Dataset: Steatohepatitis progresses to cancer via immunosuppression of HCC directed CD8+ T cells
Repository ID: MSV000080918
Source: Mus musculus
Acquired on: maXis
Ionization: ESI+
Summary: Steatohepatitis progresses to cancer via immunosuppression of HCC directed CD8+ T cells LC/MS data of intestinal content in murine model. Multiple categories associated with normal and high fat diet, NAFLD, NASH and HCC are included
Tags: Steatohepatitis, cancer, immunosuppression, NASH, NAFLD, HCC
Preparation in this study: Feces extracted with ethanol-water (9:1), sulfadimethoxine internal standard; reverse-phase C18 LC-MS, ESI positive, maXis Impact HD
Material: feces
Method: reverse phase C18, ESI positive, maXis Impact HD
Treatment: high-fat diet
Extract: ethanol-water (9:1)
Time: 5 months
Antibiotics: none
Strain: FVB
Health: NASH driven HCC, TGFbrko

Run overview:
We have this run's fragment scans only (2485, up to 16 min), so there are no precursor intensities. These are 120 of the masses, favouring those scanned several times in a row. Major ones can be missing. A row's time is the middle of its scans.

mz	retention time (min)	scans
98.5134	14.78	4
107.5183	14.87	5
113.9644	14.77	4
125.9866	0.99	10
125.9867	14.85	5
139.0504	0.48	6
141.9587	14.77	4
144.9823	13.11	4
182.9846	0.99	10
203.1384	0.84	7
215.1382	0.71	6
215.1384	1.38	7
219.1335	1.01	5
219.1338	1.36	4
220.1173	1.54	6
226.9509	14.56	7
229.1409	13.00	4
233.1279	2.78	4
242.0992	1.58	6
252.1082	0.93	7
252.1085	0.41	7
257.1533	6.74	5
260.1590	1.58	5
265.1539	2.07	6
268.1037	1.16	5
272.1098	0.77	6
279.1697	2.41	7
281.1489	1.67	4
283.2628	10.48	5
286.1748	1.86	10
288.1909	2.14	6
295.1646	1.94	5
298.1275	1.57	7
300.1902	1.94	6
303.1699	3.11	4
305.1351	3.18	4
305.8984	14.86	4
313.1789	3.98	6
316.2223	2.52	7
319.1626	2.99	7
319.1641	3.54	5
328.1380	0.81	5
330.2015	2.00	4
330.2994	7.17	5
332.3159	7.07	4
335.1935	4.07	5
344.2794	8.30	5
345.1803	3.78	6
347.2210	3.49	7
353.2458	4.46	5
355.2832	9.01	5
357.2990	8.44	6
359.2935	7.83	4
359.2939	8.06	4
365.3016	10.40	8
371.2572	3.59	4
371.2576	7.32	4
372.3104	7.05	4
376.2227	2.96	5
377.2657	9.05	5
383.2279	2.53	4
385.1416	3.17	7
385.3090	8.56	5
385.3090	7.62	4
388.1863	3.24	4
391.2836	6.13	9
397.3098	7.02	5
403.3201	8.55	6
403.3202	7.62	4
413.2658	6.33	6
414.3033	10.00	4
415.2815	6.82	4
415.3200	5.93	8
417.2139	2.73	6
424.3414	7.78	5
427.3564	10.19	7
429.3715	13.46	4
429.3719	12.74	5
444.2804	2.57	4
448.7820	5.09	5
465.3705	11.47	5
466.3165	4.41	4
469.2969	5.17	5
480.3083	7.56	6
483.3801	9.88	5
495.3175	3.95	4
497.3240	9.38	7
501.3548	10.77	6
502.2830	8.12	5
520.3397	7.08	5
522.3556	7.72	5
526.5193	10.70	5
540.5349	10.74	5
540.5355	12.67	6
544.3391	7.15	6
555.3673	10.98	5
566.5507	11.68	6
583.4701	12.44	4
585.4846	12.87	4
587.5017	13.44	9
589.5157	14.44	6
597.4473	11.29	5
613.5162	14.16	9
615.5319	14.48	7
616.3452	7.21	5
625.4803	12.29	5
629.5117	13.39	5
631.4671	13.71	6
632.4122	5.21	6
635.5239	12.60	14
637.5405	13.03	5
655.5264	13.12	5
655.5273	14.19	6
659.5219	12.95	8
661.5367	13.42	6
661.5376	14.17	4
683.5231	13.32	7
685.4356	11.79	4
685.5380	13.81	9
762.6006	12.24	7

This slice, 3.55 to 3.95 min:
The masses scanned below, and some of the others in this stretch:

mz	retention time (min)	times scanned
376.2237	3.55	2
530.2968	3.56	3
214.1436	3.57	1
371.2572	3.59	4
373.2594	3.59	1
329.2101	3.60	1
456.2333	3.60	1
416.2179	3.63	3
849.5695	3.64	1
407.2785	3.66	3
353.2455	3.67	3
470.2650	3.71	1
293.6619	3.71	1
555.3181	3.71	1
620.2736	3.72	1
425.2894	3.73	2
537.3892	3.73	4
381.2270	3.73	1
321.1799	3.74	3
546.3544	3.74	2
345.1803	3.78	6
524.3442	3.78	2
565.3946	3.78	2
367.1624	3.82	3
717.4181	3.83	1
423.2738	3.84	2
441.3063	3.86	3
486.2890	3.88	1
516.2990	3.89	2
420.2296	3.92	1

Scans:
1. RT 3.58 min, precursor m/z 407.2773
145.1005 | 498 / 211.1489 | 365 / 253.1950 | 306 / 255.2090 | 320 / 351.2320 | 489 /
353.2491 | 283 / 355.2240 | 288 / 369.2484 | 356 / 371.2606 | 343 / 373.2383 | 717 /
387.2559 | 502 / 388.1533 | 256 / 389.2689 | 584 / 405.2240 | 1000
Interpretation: The ion is C24H39O5+. This scan alone may not settle the call.

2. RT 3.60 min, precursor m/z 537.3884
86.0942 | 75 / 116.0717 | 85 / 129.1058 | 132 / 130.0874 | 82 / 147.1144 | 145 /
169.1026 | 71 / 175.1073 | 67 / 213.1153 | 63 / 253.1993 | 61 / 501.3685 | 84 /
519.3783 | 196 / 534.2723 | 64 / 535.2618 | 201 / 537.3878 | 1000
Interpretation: Best ion formula, uncertain: C30H53N2O6+.

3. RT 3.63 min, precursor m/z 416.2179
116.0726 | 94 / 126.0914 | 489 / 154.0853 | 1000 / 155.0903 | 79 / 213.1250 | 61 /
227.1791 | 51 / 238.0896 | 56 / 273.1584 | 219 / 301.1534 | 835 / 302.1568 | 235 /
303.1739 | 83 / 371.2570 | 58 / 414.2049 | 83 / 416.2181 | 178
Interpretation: The ion is C22H30N3O5+. This scan alone may not settle the call.

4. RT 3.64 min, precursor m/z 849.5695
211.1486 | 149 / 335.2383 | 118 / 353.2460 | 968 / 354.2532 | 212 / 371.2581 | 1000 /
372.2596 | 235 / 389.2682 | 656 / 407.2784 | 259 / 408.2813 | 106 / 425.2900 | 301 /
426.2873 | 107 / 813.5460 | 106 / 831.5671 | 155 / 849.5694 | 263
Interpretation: The ion is C48H81O12+.
Annotated peaks:
- 211.1486: C16H19+
- 335.2383: C24H31O+
- 371.2581: C24H35O3+
- 389.2682: C24H37O4+
- 407.2784: C24H39O5+
- 425.2900: C24H41O6+
- 849.5694: C48H81O12+ (precursor)

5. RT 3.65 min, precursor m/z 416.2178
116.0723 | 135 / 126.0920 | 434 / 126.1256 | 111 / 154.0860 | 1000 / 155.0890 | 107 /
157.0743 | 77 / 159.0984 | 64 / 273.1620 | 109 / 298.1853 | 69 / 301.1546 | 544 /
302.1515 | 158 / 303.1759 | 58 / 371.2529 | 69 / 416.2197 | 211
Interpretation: Best ion formula, uncertain: C22H30N3O5+.
Annotated peaks:
- 126.0920: C7H12NO+
- 154.0860: C8H12NO2+
- 301.1546: C17H21N2O3+
- 416.2197: C22H30N3O5+ (precursor)

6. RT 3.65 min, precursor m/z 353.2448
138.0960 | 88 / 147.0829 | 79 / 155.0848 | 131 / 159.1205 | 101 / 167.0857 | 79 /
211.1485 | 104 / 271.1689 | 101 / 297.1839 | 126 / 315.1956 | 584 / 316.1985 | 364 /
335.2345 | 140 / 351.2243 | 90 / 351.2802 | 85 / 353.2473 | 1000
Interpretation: Losses from the precursor: H2O to 335.2345, C4H8 to 297.1839.

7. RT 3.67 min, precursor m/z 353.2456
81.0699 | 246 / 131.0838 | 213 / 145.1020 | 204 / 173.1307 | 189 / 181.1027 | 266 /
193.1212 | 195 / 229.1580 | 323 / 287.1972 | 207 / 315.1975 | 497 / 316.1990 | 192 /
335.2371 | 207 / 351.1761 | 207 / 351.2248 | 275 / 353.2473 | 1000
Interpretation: Best ion formula, uncertain: C24H33O2+. May be an in-source fragment. Some main peaks are unassigned, so the spectrum may be mixed.

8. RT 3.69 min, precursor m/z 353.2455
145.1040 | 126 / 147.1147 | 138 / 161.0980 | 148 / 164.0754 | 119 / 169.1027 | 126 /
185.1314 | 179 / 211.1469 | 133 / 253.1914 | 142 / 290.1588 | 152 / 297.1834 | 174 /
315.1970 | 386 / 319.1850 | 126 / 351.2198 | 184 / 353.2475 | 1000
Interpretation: Losses from the precursor: C4H8 to 297.1834.

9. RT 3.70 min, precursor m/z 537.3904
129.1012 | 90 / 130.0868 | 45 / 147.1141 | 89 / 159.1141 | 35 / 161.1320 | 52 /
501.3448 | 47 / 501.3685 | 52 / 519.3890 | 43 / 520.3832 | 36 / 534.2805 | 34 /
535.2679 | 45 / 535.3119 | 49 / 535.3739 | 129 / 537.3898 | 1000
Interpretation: C30H53N2O6+; most likely C30H52N2O6 as [M+H]+. No structure assigned.

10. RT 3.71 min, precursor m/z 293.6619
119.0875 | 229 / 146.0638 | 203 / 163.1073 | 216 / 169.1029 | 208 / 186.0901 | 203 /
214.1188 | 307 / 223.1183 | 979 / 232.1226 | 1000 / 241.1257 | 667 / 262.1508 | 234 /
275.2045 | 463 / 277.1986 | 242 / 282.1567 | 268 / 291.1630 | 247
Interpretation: Unknown.

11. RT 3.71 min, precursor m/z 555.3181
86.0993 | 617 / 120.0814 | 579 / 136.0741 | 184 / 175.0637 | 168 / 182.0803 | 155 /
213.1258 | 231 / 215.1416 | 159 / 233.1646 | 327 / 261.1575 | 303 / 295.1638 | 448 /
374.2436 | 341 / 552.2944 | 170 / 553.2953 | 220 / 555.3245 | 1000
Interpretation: Low-mass fragments fit 120.0814 C8H10N+.

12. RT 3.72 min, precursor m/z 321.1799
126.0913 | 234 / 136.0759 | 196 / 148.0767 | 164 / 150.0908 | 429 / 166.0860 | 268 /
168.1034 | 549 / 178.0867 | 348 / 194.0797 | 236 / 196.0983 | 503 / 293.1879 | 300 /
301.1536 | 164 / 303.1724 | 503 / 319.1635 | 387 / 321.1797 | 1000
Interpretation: Best ion formula, uncertain: C17H25N2O4+. This scan alone may not settle the call.

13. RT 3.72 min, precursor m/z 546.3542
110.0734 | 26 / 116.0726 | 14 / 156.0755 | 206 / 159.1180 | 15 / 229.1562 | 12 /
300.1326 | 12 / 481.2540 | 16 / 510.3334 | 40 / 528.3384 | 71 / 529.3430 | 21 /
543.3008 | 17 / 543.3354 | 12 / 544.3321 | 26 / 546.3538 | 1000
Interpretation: C30H48N3O6+; most likely C30H47N3O6 as [M+H]+. No structure assigned.

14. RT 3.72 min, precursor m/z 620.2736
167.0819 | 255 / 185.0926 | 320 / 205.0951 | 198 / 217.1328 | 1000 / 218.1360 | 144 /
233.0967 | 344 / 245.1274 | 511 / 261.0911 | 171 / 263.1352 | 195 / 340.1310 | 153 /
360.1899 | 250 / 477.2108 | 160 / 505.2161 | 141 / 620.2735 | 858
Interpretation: C29H42N5O8S+; most likely C29H41N5O8S as [M+H]+. No structure assigned. This scan alone may not settle the call.
Structure candidates for C29H41N5O8S [M+H]+, most likely first:
- 0.21 CSCCC(NC(=O)C(N)CCC(=O)O)C(=O)N1CCCC1C(=O)NC(Cc1ccccc1)C(=O)N1CCCC1C(=O)O (in silico)
- 0.79 something else
Annotated peaks:
- 167.0819: C8H11N2O2+
- 185.0926: C8H13N2O3+
- 245.1274: C12H15N5O+•
- 263.1352: C9H19N4O5+
- 477.2108: C23H31N3O8+•
- 620.2735: C29H42N5O8S+ (precursor)

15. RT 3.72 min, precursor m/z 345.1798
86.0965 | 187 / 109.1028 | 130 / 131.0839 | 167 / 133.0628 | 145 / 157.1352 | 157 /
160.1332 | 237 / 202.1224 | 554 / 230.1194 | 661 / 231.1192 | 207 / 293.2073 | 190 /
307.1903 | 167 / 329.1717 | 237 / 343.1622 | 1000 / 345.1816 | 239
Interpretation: The ion is C19H25N2O4+. This scan alone may not settle the call.

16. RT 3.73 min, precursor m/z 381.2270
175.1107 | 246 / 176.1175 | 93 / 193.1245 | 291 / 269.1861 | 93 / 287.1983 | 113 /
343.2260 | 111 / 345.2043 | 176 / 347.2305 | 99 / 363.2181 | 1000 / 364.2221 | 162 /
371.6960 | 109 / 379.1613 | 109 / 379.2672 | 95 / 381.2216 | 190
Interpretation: Best ion formula, uncertain: C21H33O6+.

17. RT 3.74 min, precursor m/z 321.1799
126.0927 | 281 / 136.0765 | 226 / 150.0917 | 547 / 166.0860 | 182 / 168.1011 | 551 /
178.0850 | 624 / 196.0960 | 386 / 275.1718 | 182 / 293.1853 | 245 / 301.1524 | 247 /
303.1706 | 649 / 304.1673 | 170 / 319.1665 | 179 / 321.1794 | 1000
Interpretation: Best ion formula, uncertain: C17H25N2O4+. This scan alone may not settle the call.

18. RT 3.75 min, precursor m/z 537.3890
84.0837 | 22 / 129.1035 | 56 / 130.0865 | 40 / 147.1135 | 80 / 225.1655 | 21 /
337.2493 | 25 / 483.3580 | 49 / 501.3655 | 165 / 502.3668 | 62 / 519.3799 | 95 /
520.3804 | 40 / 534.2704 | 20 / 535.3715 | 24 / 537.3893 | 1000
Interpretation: The ion is C30H53N2O6+. This scan alone may not settle the call.

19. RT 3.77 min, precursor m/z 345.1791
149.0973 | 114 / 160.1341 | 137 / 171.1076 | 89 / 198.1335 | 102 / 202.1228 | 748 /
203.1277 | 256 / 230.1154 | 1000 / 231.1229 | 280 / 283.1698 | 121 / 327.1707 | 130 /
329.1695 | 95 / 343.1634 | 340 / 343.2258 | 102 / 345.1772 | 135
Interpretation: The ion is C19H25N2O4+. This scan alone may not settle the call.

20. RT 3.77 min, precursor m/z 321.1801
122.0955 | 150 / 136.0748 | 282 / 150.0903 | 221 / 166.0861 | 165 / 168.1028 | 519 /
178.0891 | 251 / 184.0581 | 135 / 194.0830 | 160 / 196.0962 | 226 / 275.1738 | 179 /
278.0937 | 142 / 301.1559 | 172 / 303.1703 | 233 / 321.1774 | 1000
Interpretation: Losses from the precursor: H2O to 303.1703. Low-mass fragments fit 168.1028 C9H14NO2+.

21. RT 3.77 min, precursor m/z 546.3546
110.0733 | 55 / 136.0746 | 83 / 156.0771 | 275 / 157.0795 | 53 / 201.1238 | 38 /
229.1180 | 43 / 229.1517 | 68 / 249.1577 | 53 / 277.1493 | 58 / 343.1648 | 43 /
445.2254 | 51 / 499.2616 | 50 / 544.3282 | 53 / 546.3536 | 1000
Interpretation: The ion is C30H48N3O6+. This scan alone may not settle the call.

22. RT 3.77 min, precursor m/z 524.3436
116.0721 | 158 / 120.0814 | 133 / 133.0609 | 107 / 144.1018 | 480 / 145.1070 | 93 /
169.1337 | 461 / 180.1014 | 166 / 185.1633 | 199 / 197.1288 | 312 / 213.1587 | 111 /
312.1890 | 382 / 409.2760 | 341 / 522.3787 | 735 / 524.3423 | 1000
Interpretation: Best ion formula, uncertain: C26H46N5O6+.
Structure candidates for C26H45N5O6 [M+H]+, most likely first:
- 0.21 CC(C)CC(NC(=O)C(N)C(C)C)C(=O)N1CCCC1C(=O)NC(C(=O)N1CCCC1C(=O)O)C(C)C
- 0.03 CCC(C)C(N)C(=O)NC(C(=O)N1CCCC1C(=O)NC(C(=O)N1CCCC1C(=O)O)C(C)C)C(C)C (in silico)
- 0.76 something else
Annotated peaks:
- 120.0814: C8H10N+
- 133.0609: C4H9N2O3+
- 144.1018: C7H14NO2+
- 169.1337: C9H17N2O+
- 180.1014: C10H14NO2+
- 197.1288: C10H17N2O2+
- 312.1890: C10H26N5O6+
- 524.3423: C26H46N5O6+ (precursor)

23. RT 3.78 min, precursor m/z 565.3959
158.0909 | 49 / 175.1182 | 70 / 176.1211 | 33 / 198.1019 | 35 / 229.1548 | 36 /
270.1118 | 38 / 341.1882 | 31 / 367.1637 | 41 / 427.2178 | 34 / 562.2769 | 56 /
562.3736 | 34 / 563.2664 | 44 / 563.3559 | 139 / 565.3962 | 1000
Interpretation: Unknown.

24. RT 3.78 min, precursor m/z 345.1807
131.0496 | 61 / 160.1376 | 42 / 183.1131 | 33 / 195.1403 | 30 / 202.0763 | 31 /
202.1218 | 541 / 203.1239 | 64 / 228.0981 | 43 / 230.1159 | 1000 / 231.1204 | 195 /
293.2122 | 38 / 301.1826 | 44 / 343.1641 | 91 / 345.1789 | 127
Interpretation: The ion is C19H25N2O4+. This scan alone may not settle the call.

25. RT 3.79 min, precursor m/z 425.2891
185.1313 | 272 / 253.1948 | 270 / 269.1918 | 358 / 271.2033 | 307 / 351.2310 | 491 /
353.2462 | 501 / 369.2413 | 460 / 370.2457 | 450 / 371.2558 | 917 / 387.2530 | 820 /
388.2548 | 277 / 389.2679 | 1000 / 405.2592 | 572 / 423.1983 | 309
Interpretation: Losses from the precursor: 2 H2O to 389.2679.

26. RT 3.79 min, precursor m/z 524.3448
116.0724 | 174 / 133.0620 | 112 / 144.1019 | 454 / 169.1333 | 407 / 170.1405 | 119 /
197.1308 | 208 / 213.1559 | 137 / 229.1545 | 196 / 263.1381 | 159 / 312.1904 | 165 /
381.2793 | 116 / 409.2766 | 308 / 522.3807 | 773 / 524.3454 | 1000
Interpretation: Best ion formula, uncertain: C26H46N5O6+. This scan alone may not settle the call.

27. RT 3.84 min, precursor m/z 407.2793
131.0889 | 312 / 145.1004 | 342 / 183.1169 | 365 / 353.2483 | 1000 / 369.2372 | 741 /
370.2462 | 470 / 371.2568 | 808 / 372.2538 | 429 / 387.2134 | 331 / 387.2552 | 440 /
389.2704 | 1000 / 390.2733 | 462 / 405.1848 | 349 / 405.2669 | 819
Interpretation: The ion is C24H39O5+.

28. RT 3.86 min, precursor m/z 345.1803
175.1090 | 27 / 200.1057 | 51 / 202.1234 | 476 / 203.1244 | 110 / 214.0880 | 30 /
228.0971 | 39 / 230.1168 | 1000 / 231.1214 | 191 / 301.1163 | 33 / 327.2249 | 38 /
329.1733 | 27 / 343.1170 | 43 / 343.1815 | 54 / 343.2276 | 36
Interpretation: C19H25N2O4+; most likely C19H24N2O4 as [M+H]+. No structure assigned. This scan alone may not settle the call.
Annotated peaks:
- 202.1234: C13H16NO+
- 230.1168: C14H16NO2+

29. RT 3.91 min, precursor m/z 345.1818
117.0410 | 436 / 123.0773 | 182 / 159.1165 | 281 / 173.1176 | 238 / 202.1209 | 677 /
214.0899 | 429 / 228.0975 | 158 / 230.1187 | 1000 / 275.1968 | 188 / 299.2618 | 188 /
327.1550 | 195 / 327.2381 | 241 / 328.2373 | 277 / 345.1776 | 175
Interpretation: Best ion formula, uncertain: C19H25N2O4+. This scan alone may not settle the call.

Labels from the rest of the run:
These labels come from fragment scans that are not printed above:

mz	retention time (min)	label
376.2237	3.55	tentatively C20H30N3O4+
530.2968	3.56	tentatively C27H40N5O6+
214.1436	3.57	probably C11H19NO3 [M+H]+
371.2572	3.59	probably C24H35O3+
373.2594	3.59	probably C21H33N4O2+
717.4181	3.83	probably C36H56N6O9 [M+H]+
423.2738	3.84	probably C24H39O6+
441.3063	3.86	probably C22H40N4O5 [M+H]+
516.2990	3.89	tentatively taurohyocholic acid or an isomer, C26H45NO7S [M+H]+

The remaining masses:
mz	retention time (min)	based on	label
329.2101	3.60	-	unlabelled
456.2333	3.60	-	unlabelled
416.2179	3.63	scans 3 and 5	probably C22H30N3O5+
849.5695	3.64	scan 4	C48H81O12+
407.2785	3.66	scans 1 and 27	probably C24H39O5+
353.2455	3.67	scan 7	tentatively C24H33O2+ (the spectrum may be mixed)
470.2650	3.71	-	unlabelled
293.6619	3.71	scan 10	unlabelled
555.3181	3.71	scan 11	unlabelled
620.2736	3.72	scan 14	probably C29H41N5O8S [M+H]+
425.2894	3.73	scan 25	unlabelled
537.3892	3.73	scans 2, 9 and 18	probably C30H52N2O6 [M+H]+
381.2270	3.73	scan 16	tentatively C21H33O6+
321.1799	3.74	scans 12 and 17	tentatively C17H25N2O4+
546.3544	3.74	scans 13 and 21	probably C30H47N3O6 [M+H]+
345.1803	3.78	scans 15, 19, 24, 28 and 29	probably C19H24N2O4 [M+H]+
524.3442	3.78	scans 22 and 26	tentatively C26H46N5O6+
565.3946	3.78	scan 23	unlabelled
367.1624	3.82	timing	probably [M+Na]+ of the molecule that gives 345.1803 (C19H24N2O4)
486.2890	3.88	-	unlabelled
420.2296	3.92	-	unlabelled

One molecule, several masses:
- At 3.78 min, 2 masses probably come from one molecule, C19H24N2O4: 345.1803 [M+H]+ and 367.1624 [M+Na]+.